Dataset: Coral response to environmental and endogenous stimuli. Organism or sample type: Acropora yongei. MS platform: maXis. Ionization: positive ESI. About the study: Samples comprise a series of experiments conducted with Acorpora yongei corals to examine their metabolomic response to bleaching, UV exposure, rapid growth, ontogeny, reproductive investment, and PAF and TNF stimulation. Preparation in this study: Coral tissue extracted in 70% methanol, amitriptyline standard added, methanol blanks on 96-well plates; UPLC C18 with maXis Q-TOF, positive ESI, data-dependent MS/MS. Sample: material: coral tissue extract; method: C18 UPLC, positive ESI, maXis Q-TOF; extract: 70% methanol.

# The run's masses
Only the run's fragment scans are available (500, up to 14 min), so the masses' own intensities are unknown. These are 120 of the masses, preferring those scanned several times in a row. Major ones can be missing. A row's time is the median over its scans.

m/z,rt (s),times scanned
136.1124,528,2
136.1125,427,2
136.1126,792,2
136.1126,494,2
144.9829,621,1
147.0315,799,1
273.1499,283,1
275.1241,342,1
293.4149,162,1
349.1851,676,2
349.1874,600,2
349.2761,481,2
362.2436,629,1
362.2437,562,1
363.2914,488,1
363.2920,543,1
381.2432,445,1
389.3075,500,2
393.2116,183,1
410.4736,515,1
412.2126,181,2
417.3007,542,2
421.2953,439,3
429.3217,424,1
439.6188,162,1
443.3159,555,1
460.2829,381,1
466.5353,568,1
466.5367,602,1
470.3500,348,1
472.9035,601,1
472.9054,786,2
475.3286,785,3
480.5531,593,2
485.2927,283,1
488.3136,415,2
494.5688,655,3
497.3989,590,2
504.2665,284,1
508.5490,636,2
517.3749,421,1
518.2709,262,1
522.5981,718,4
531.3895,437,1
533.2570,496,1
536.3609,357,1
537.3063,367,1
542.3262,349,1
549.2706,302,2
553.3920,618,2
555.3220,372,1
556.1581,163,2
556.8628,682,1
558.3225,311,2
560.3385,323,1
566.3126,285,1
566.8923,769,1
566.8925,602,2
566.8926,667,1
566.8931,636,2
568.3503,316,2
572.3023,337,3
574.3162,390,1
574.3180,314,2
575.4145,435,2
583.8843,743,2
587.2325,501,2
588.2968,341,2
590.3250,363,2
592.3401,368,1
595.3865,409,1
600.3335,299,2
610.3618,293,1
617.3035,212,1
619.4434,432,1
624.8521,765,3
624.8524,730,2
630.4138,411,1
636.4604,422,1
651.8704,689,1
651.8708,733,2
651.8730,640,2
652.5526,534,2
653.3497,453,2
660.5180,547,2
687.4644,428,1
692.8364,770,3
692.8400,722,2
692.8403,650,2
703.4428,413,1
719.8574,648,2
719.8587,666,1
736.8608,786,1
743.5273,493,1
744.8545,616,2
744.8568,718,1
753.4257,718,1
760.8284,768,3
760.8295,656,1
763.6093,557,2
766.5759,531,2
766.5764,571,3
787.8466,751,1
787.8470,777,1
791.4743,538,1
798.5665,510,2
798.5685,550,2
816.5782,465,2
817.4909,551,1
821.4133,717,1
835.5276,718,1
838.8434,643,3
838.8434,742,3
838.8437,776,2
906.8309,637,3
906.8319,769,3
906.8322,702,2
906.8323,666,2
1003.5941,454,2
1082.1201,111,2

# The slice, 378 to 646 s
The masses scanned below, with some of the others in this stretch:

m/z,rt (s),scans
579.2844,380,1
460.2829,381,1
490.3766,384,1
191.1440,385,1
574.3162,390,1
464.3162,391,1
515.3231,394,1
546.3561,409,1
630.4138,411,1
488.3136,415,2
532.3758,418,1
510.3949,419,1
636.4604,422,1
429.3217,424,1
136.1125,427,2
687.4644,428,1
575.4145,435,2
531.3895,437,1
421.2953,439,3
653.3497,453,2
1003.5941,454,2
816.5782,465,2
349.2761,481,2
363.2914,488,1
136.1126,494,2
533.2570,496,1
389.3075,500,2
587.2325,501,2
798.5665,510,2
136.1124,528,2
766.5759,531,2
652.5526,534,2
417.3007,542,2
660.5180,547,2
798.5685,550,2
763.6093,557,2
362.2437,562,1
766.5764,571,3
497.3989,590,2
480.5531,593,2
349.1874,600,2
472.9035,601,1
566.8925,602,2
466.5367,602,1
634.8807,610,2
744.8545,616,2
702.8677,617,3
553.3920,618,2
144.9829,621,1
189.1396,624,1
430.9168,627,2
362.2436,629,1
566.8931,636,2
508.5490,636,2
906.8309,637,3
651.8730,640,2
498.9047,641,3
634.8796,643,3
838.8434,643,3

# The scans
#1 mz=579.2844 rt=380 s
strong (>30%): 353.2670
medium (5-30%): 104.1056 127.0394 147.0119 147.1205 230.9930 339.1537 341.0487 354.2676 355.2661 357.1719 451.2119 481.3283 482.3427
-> Tentatively the lipid SQMG 16:0 (C25H48O11S, [M+Na]+).
Assigned peaks:
127.0394 C6H7O3+
147.0119 C5H7O3S+
147.1205 C8H19S+
341.0487 C9H18NaO10S+

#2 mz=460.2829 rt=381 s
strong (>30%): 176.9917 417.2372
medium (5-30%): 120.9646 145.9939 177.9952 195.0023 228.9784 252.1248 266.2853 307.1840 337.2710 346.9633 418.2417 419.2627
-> Tentatively the lipid LPE O-16:1 (C21H44NO6P, [M+Na]+).
Assigned peaks:
176.9917 C3H7NaO5P+
195.0023 C3H9NaO6P+
266.2853 C18H36N+
337.2710 C19H38NaO3+
417.2372 C19H39NaO6P+ (C2H5N lost)

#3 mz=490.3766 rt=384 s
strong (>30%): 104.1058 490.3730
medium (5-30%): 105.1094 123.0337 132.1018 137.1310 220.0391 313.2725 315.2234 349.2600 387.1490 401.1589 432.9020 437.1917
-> Best ion formula, uncertain: C26H52NO7+. A better scan would help confirm this.

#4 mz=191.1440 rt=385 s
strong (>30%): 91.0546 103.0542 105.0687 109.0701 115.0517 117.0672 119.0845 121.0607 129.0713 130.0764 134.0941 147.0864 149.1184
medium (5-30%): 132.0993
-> Best ion formula, uncertain: C13H19O+. Some main peaks are unassigned, so the spectrum may be mixed.

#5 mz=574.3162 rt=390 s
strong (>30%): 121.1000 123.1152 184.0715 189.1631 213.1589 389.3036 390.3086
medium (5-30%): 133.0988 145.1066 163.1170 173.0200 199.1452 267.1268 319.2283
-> Best ion formula, uncertain: C28H49NO9P+.
Assigned peaks:
121.1000 C9H13+
123.1152 C9H15+
173.0200 C3H10O6P+
184.0715 C5H15NO4P+
189.1631 C14H21+
319.2283 C20H31O3+
389.3036 C25H41O3+
390.3086 C21H45NO3P+

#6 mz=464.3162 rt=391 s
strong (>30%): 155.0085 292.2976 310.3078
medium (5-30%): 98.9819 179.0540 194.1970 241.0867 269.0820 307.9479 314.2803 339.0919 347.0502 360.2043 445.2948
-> Best ion formula, uncertain: C23H47NO6P+. A better scan would help confirm this.

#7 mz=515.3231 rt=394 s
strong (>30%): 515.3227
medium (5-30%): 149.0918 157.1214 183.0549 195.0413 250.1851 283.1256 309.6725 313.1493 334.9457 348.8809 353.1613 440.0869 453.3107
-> Best ion formula, uncertain: C25H48NaO9+. This ion alone may not settle the call.

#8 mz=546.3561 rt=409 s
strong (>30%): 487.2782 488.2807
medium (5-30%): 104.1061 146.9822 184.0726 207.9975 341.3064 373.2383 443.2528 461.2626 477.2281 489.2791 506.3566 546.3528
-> Tentatively the lipid LPC 18:0 (C26H54NO7P, [M+Na]+).
Assigned peaks:
104.1061 C5H14NO+
207.9975 C3H8NNaO6P+
341.3064 C21H41O3+
373.2383 C16H38O7P+
443.2528 C21H41NaO6P+
461.2626 C21H43NaO7P+ (C5H11N lost)
487.2782 C23H45NaO7P+ (C3H9N lost)
546.3528 C26H54NNaO7P+ (precursor)

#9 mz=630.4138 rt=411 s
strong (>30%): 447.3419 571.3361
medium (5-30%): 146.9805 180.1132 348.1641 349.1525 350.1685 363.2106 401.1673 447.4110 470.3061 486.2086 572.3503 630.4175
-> Tentatively the lipid PC 23:0 (C31H62NO8P, [M+Na]+). This ion alone may not settle the call.
Assigned peaks:
146.9805 C2H5NaO4P+
401.1673 C17H31NaO7P+
571.3361 C28H53NaO8P+ (C3H9N lost)
630.4175 C31H62NNaO8P+ (precursor)

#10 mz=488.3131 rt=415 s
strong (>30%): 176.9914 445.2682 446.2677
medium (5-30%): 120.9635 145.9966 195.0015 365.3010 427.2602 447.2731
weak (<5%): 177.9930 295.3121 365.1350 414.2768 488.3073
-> Tentatively the lipid LPE O-18:1 (C23H48NO6P, [M+Na]+).
Assigned peaks:
145.9966 C2H6NNaO3P+
176.9914 C3H7NaO5P+
365.3010 C21H42NaO3+
427.2602 C21H41NaO5P+ (C2H7NO lost)
445.2682 C21H43NaO6P+ (C2H5N lost)
446.2677 C20H42NNaO6P+ (C3H6 lost)
488.3073 C23H48NNaO6P+ (precursor)

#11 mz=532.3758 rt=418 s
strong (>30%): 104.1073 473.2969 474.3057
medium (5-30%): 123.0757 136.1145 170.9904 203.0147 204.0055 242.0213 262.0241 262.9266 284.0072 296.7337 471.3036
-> Ion C26H56NNaO6P+, likely [M+Na]+ of C26H56NO6P; structure open. Likely class: Glycerophospholipids.
Assigned peaks:
104.1073 C5H14NO+
473.2969 C23H47NaO6P+ (C3H9N lost)

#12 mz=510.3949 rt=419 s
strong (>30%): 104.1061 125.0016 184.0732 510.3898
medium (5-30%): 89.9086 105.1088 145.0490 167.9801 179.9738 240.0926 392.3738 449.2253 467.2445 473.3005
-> Elutes with scan 11, and the two masses fit one molecule, C26H56NO6P, as [M+Na]+ there and [M+H]+ here. That would make the ion C26H57NO6P+.
Assigned peaks:
104.1061 C5H14NO+
184.0732 C5H15NO4P+
510.3898 C26H57NO6P+ (precursor)

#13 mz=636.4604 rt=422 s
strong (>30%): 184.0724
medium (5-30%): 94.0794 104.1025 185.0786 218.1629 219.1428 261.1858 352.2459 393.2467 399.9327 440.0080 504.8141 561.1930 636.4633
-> Likely the lipid PC 25:0 (C33H66NO8P, [M+H]+).
Assigned peaks:
184.0724 C5H15NO4P+
261.1858 C17H25O2+
636.4633 C33H67NO8P+ (precursor)

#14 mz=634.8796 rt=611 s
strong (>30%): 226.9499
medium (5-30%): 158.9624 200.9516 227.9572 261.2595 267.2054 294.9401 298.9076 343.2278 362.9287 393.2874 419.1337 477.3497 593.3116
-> Reads as salt cluster ion. A better scan would help confirm this.

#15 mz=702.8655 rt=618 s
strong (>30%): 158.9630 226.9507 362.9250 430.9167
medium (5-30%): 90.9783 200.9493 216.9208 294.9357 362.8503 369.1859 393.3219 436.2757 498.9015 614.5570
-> Reads as salt cluster ion. A better scan would help confirm this.

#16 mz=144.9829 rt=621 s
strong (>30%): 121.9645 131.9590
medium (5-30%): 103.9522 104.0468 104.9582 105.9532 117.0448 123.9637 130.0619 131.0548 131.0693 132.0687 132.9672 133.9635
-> Best ion formula, uncertain: C5H2N2NaS+. The call may need more than this one scan. Some main peaks are unassigned, so the spectrum may be mixed.

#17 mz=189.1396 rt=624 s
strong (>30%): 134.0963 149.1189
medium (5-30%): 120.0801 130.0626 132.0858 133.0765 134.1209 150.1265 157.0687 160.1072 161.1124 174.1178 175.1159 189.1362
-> Ion C12H17N2+, likely [M+H]+ of C12H16N2; structure open.
Assigned peaks:
120.0801 C8H10N+ (C4H7N lost)
133.0765 C8H9N2+ (C4H8 lost)
134.0963 C9H12N+ (C3H5N lost)
150.1265 C10H16N+ (C2HN lost)
Possible structures for C12H16N2 [M+H]+ (probability):
Ipidacrine, Nc1c2c(nc3c1CCC3)CCCC2 43%
something else 57%

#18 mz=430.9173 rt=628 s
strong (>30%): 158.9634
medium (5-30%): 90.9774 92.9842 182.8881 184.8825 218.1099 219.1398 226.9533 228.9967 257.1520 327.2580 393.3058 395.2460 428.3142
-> Reads as salt cluster ion. A better scan would help confirm this.

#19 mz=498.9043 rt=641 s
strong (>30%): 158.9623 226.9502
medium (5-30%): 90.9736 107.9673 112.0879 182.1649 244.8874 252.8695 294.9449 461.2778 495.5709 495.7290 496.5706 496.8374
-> Reads as salt cluster ion. A better scan would help confirm this.

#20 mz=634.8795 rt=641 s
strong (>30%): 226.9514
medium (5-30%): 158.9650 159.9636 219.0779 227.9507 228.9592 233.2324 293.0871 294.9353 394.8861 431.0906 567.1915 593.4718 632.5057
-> Reads as salt cluster ion. A better scan would help confirm this.

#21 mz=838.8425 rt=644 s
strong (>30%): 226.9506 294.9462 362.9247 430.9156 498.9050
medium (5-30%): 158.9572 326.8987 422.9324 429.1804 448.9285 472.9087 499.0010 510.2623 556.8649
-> Reads as salt cluster ion. A better scan would help confirm this.

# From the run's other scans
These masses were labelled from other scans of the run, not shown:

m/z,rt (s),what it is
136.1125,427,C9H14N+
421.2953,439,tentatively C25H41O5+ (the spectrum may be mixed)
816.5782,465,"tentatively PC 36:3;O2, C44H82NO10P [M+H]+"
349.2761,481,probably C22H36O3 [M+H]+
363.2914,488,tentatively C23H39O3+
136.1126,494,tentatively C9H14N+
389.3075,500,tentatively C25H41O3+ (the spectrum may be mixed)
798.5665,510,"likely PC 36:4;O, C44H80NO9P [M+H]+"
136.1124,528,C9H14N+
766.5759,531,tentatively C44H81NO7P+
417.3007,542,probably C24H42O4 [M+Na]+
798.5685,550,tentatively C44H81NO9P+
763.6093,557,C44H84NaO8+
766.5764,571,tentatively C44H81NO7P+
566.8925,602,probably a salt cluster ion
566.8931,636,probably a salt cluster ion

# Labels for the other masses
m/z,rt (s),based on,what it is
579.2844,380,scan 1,"tentatively SQMG 16:0, C25H48O11S [M+Na]+"
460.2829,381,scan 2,"tentatively LPE O-16:1, C21H44NO6P [M+Na]+"
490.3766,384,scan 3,tentatively C26H52NO7+
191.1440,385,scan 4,tentatively C13H19O+ (the spectrum may be mixed)
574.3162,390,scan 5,tentatively C28H49NO9P+
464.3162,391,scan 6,tentatively C23H47NO6P+
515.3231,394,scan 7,tentatively C25H48NaO9+
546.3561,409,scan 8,"tentatively LPC 18:0, C26H54NO7P [M+Na]+"
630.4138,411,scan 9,"tentatively PC 23:0, C31H62NO8P [M+Na]+"
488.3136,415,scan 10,"tentatively LPE O-18:1, C23H48NO6P [M+Na]+"
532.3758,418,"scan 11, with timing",probably [M+Na]+ of the molecule that gives 510.3949 (C26H56NO6P)
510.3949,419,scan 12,probably C26H56NO6P [M+H]+
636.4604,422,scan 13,"likely PC 25:0, C33H66NO8P [M+H]+"
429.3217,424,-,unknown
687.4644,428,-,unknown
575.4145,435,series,"likely a PEG-type polymer or detergent, one of a series with steps of C2H4O"
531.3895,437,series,"likely a PEG-type polymer or detergent, one of a series with steps of C2H4O"
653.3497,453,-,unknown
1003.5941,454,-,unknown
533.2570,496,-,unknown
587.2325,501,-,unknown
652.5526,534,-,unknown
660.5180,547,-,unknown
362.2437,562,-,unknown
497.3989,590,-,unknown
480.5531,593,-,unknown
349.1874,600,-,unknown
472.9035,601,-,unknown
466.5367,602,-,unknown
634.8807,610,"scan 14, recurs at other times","probably a salt cluster ion (perhaps background, or a peak's tail)"
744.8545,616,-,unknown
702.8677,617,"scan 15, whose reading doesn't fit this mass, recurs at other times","unknown (perhaps background, or a peak's tail)"
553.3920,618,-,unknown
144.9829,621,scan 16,tentatively C5H2N2NaS+ (the spectrum may be mixed)
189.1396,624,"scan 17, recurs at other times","probably C12H16N2 [M+H]+ (perhaps background, or a peak's tail)"
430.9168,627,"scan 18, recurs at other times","probably a salt cluster ion (perhaps background, or a peak's tail)"
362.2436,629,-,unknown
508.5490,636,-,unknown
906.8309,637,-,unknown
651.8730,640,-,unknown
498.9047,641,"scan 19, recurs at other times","probably a salt cluster ion (perhaps background, or a peak's tail)"
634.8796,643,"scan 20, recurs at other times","probably a salt cluster ion (perhaps background, or a peak's tail)"
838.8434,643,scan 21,probably a salt cluster ion

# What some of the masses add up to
- At 419 s, 2 masses probably come from one molecule, C26H56NO6P: 510.3949 [M+H]+ and 532.3758 [M+Na]+.